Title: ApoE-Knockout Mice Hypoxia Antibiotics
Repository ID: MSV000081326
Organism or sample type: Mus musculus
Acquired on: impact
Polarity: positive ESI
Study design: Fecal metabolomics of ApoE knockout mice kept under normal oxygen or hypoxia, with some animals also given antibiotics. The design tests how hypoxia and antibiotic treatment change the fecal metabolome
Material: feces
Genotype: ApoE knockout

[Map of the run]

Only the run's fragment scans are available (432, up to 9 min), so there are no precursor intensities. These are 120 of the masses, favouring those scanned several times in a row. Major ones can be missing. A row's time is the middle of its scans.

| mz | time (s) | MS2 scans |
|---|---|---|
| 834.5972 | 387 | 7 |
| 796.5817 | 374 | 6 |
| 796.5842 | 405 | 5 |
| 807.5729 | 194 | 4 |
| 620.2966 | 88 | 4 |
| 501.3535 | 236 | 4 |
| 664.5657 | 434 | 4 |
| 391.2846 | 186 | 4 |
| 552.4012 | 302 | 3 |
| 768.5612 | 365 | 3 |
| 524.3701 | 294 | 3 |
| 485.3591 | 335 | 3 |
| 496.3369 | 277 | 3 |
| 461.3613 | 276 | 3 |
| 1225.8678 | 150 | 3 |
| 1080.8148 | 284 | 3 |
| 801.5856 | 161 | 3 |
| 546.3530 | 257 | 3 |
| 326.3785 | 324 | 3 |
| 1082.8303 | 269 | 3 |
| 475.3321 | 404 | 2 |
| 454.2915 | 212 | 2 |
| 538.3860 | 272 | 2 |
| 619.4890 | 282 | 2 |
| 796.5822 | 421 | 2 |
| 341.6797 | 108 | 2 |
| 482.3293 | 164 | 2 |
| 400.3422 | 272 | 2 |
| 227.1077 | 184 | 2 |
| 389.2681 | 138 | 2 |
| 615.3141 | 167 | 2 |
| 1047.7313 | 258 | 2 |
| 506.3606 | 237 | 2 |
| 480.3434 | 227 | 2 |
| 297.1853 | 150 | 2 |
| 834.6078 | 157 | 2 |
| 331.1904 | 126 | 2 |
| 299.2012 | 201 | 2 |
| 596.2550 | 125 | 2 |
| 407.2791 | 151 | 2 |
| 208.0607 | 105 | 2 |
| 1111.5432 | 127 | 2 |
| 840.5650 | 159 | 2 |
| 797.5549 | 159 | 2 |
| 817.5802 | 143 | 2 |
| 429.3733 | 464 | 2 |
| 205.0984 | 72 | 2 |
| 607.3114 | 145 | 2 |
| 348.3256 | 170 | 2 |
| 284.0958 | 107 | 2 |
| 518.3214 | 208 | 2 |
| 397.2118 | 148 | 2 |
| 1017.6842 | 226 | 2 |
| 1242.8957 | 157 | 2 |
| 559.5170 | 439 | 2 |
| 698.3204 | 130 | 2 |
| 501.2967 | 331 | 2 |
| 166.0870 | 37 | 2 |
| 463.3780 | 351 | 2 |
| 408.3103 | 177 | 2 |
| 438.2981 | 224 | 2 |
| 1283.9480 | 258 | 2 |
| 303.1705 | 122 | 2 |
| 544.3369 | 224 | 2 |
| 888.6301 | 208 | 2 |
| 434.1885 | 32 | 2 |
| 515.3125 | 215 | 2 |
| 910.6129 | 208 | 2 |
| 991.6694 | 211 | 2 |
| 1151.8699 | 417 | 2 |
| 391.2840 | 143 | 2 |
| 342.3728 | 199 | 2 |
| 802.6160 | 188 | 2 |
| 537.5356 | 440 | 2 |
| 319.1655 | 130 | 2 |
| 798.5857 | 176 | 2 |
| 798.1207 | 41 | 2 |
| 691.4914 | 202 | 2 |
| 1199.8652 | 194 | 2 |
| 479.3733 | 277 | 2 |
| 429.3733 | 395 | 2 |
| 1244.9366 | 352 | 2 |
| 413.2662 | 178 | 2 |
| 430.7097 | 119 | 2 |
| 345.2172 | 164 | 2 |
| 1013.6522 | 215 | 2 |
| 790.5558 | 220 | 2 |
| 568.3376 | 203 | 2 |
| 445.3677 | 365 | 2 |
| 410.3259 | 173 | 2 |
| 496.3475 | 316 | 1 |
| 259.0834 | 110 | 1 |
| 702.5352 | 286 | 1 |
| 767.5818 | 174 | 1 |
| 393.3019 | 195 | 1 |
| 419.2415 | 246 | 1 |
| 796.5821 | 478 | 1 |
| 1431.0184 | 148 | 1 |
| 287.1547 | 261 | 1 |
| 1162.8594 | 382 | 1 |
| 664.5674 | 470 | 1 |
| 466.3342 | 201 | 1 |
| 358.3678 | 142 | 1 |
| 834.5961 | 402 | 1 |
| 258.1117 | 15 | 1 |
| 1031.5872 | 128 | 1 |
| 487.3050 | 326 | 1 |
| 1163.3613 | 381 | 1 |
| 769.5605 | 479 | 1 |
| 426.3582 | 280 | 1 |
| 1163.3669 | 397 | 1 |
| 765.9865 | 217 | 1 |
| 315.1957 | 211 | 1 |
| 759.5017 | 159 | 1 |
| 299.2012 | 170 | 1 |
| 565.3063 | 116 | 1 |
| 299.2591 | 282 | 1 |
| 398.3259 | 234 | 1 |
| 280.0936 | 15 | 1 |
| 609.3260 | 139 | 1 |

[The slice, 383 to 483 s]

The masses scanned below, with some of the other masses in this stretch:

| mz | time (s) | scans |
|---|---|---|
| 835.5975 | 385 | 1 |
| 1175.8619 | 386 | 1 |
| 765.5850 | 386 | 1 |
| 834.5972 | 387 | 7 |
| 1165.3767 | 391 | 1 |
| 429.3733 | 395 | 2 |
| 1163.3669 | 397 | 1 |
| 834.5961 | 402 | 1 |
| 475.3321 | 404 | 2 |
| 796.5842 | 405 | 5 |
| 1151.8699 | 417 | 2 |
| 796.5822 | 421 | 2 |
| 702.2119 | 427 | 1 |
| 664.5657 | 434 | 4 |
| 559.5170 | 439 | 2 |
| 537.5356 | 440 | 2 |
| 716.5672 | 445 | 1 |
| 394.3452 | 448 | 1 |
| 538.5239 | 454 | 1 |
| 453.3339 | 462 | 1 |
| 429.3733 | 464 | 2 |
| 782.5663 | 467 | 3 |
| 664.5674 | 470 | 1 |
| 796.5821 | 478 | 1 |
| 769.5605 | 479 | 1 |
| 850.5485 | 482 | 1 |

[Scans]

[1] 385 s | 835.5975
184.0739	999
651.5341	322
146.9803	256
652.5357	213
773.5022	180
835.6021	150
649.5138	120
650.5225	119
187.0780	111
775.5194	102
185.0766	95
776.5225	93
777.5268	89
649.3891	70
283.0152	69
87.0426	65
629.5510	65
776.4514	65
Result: Likely the lipid PC 40:6 (C48H84NO8P, [M+H]+). The selected precursor is its M+1 isotope peak. Estimated probability 0.74.

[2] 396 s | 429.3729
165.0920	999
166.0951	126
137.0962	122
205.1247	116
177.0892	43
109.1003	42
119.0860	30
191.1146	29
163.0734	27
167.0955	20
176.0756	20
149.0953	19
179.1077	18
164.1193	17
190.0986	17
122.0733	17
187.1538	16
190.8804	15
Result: Likely formula C29H48O2 ([M+H]+, ion C29H49O2+). Estimated probability 0.82. Likely class: Prenol lipids.
Chance of each structure for C29H48O2 [M+H]+:
  0.19 Cc1c(C)c2c(c(C)c1O)CCC(C)(C=CCC(C)CCCC(C)CCCC(C)C)O2
  0.05 Cc1c(C)c2c(c(C)c1O)CCC(C)(CCCC(C)CCCC(C)CCC1CC1C)O2
  0.04 C=C(C)C(CCC(C)CCCC(C)C)CCC1(C)CCc2c(C)c(O)c(C)c(C)c2O1
  0.03 CCCCCCCCCCCCCC=CCC1(C)CCc2c(C)c(O)c(C)c(C)c2O1
  0.69 not listed
Annotated peaks:
  109.1003 C8H13+
  137.0962 C9H13O+
  165.0920 C10H13O2+
  205.1247 C13H17O2+

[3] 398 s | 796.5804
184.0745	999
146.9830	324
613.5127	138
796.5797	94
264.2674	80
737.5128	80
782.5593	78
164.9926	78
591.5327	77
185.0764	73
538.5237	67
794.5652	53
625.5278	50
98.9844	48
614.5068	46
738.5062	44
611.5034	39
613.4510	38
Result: Ion formula probably C45H83NO8P+.
Annotated peaks:
  98.9844 H4O4P+
  146.9830 C4H4O4P+
  264.2674 C18H34N+
  538.5237 C34H68NO3+
  737.5128 C42H74O8P+ loss of C3H9N
  738.5062 C41H73NO8P+ loss of C4H10
  796.5797 C45H83NO8P+ (precursor)

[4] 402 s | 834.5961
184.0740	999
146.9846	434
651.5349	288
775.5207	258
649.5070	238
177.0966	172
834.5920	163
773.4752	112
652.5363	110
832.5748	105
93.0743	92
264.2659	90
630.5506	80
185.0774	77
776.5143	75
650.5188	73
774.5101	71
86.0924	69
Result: Likely the lipid PC 40:6 (C48H84NO8P, [M+H]+). Estimated probability 0.76.
Annotated peaks:
  146.9846 C4H4O4P+
  184.0740 C5H15NO4P+
  630.5506 C40H72NO4+

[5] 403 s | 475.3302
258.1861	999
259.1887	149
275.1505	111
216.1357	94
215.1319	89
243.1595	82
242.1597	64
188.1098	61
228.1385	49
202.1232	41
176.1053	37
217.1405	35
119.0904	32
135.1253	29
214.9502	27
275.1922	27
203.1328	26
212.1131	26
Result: Ion formula probably C31H43N2O2+. A better scan would help confirm this. Estimated probability 0.73.
Annotated peaks:
  202.1232 C13H16NO+
  228.1385 C15H18NO+
  258.1861 C17H24NO+

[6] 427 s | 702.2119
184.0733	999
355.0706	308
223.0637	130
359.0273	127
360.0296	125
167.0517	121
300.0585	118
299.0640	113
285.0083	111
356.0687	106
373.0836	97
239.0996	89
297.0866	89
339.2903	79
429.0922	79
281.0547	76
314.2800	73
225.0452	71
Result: Likely siloxane background ion. Estimated probability 0.95.

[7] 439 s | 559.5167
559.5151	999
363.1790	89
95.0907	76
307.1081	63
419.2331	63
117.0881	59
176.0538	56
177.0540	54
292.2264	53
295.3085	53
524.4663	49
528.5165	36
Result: Ion formula probably C34H68N2NaO2+. This ion alone may not settle the call.

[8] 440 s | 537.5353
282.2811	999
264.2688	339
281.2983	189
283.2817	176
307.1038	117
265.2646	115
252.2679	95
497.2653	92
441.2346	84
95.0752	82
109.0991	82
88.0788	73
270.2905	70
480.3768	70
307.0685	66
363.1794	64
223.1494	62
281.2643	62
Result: Likely formula C34H68N2O2 ([M+H]+, ion C34H69N2O2+). A better scan would help confirm this. Estimated probability 0.70.
Chance of each structure for C34H68N2O2 [M+H]+:
  0.28 N-[2-(hexadecanoylamino)ethyl]hexadecanamide, CCCCCCCCCCCCCCCC(=O)NCCNC(=O)CCCCCCCCCCCCCCC
  0.04 2-hexyl-N-[2-(2-hexyldecanoylamino)ethyl]decanamide, CCCCCCCCC(CCCCCC)C(=O)NCCNC(=O)C(CCCCCC)CCCCCCCC
  0.68 not listed
Annotated peaks:
  252.2679 C17H34N+
  264.2688 C18H34N+
  265.2646 C17H33N2+
  281.2983 C18H37N2+
  282.2811 C18H36NO+

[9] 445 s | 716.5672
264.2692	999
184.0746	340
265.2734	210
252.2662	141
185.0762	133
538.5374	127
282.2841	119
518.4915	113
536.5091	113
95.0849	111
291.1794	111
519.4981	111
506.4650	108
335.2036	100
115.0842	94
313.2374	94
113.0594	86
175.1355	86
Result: Neutral losses: C6H12O6 to 536.5091. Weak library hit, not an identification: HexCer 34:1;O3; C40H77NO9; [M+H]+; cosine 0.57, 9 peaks.

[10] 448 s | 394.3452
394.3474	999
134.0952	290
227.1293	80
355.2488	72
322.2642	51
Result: [M+H]+ of C28H43N; a weak lead is DODPA, CC(C)(C)CC(C)(C)c1ccc(Nc2ccc(C(C)(C)CC(C)(C)C)cc2)cc1 or something close to it. Estimated probability 0.53.
Chance of each structure for C28H43N [M+H]+:
  0.46 DODPA, CC(C)(C)CC(C)(C)c1ccc(Nc2ccc(C(C)(C)CC(C)(C)C)cc2)cc1
  0.54 not listed
Annotated peaks:
  134.0952 C9H12N+
  394.3474 C28H44N+ (precursor)

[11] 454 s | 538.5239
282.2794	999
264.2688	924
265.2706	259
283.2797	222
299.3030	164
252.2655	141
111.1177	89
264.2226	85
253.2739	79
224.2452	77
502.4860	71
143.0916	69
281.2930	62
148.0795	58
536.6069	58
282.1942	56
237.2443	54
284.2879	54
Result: Likely the lipid Cer 34:1;O2 (C34H67NO3, [M+H]+). A better scan would help confirm this. Estimated probability 0.70.
Annotated peaks:
  111.1177 C8H15+
  264.2688 C18H34N+
  282.2794 C18H36NO+

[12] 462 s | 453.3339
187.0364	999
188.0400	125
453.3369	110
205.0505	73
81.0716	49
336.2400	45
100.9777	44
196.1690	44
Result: Ion formula probably C28H46NaO3+. Estimated probability 0.58.
Chance of each structure for C28H46O3 [M+Na]+:
  0.11 Cc1c(O)cc2c(c1C=O)OC(C)(CCCC(C)CCCC(C)CCCC(C)C)CC2
  0.10 Cc1cc(O)c(C=O)c2c1OC(C)(CCCC(C)CCCC(C)CCCC(C)C)CC2
  0.06 CC(=O)c1c(O)ccc2c1OC(C)(CCCC(C)CCCC(C)CCCC(C)C)CC2
  0.04 CC(=O)c1cc2c(cc1O)OC(C)(CCCC(C)CCCC(C)CCCC(C)C)CC2
  0.69 not listed
Annotated peaks:
  81.0716 C6H9+
  187.0364 C9H8NaO3+
  453.3369 C28H46NaO3+ (precursor)

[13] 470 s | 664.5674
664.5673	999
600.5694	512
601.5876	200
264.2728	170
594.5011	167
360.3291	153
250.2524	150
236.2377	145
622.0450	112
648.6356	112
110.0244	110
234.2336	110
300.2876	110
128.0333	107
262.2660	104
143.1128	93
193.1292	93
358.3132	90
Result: Small ions: 110.0244 C5H4NO2+.

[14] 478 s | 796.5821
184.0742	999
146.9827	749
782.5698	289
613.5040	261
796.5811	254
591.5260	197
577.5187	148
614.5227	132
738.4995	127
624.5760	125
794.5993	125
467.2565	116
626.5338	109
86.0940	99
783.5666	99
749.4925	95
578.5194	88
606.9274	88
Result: Ion formula probably C45H83NO8P+.
Annotated peaks:
  184.0742 C5H15NO4P+
  467.2565 C25H40O6P+
  577.5187 C37H69O4+
  578.5194 C36H68NO4+
  624.5760 C42H74NO2+ loss of C3H9O6P
  782.5698 C44H81NO8P+ loss of CH2
  796.5811 C45H83NO8P+ (precursor)

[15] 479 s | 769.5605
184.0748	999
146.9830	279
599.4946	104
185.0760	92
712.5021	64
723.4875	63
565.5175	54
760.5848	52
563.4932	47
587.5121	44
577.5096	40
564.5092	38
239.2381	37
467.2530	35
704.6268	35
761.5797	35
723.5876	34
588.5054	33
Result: Ion formula probably C43H79NO8P+. The selected precursor is its M+1 isotope peak. Estimated probability 0.60.

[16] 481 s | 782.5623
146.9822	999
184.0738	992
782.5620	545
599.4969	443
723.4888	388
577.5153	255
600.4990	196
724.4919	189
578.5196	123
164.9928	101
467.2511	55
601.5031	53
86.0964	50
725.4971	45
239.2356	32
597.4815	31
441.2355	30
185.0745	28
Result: Composition C42H82NNaO8P+; not identified further. Estimated probability 0.91. Likely class: Glycerophospholipids. A better scan would help confirm this.
Annotated peaks:
  86.0964 C5H12N+
  146.9822 C2H5NaO4P+
  164.9928 C2H7NaO5P+
  723.4888 C39H73NaO8P+ loss of C3H9N
  782.5620 C42H82NNaO8P+ (precursor)

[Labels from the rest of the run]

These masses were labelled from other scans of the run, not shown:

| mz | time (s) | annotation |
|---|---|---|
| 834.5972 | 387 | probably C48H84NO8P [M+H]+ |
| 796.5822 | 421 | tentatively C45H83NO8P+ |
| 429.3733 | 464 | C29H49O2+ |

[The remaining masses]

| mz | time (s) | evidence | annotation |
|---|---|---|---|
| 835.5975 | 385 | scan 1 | perhaps an isotope peak of C48H85NO8P+ |
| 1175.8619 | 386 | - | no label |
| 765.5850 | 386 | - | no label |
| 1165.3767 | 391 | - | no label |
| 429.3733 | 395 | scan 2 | probably C29H48O2 [M+H]+ |
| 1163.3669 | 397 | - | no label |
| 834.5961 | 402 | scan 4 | likely PC 40:6, C48H84NO8P [M+H]+ |
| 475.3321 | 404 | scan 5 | tentatively C31H43N2O2+ |
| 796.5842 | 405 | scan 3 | tentatively C45H83NO8P+ |
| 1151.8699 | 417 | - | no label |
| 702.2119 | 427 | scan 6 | probably a siloxane background ion |
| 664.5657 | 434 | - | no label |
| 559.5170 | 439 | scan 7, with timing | probably [M+Na]+ of the molecule that gives 537.5356 (C34H68N2O2) |
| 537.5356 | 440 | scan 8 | probably C34H68N2O2 [M+H]+ |
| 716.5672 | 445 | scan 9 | no label |
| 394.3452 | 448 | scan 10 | tentatively DODPA or an isomer, C28H43N [M+H]+, usually a lab contaminant |
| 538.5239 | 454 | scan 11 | likely Cer 34:1;O2, C34H67NO3 [M+H]+ |
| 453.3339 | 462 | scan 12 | tentatively C28H46NaO3+ |
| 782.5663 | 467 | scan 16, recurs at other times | probably C42H82NNaO8P+ (perhaps background, or a peak's tail) |
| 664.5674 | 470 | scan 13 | no label |
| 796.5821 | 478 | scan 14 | tentatively C45H83NO8P+ |
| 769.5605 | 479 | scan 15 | perhaps an isotope peak of C43H79NO8P+ |
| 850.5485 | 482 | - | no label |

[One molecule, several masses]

- At 440 s, 2 masses probably come from one molecule, C34H68N2O2: 537.5356 [M+H]+ and 559.5170 [M+Na]+.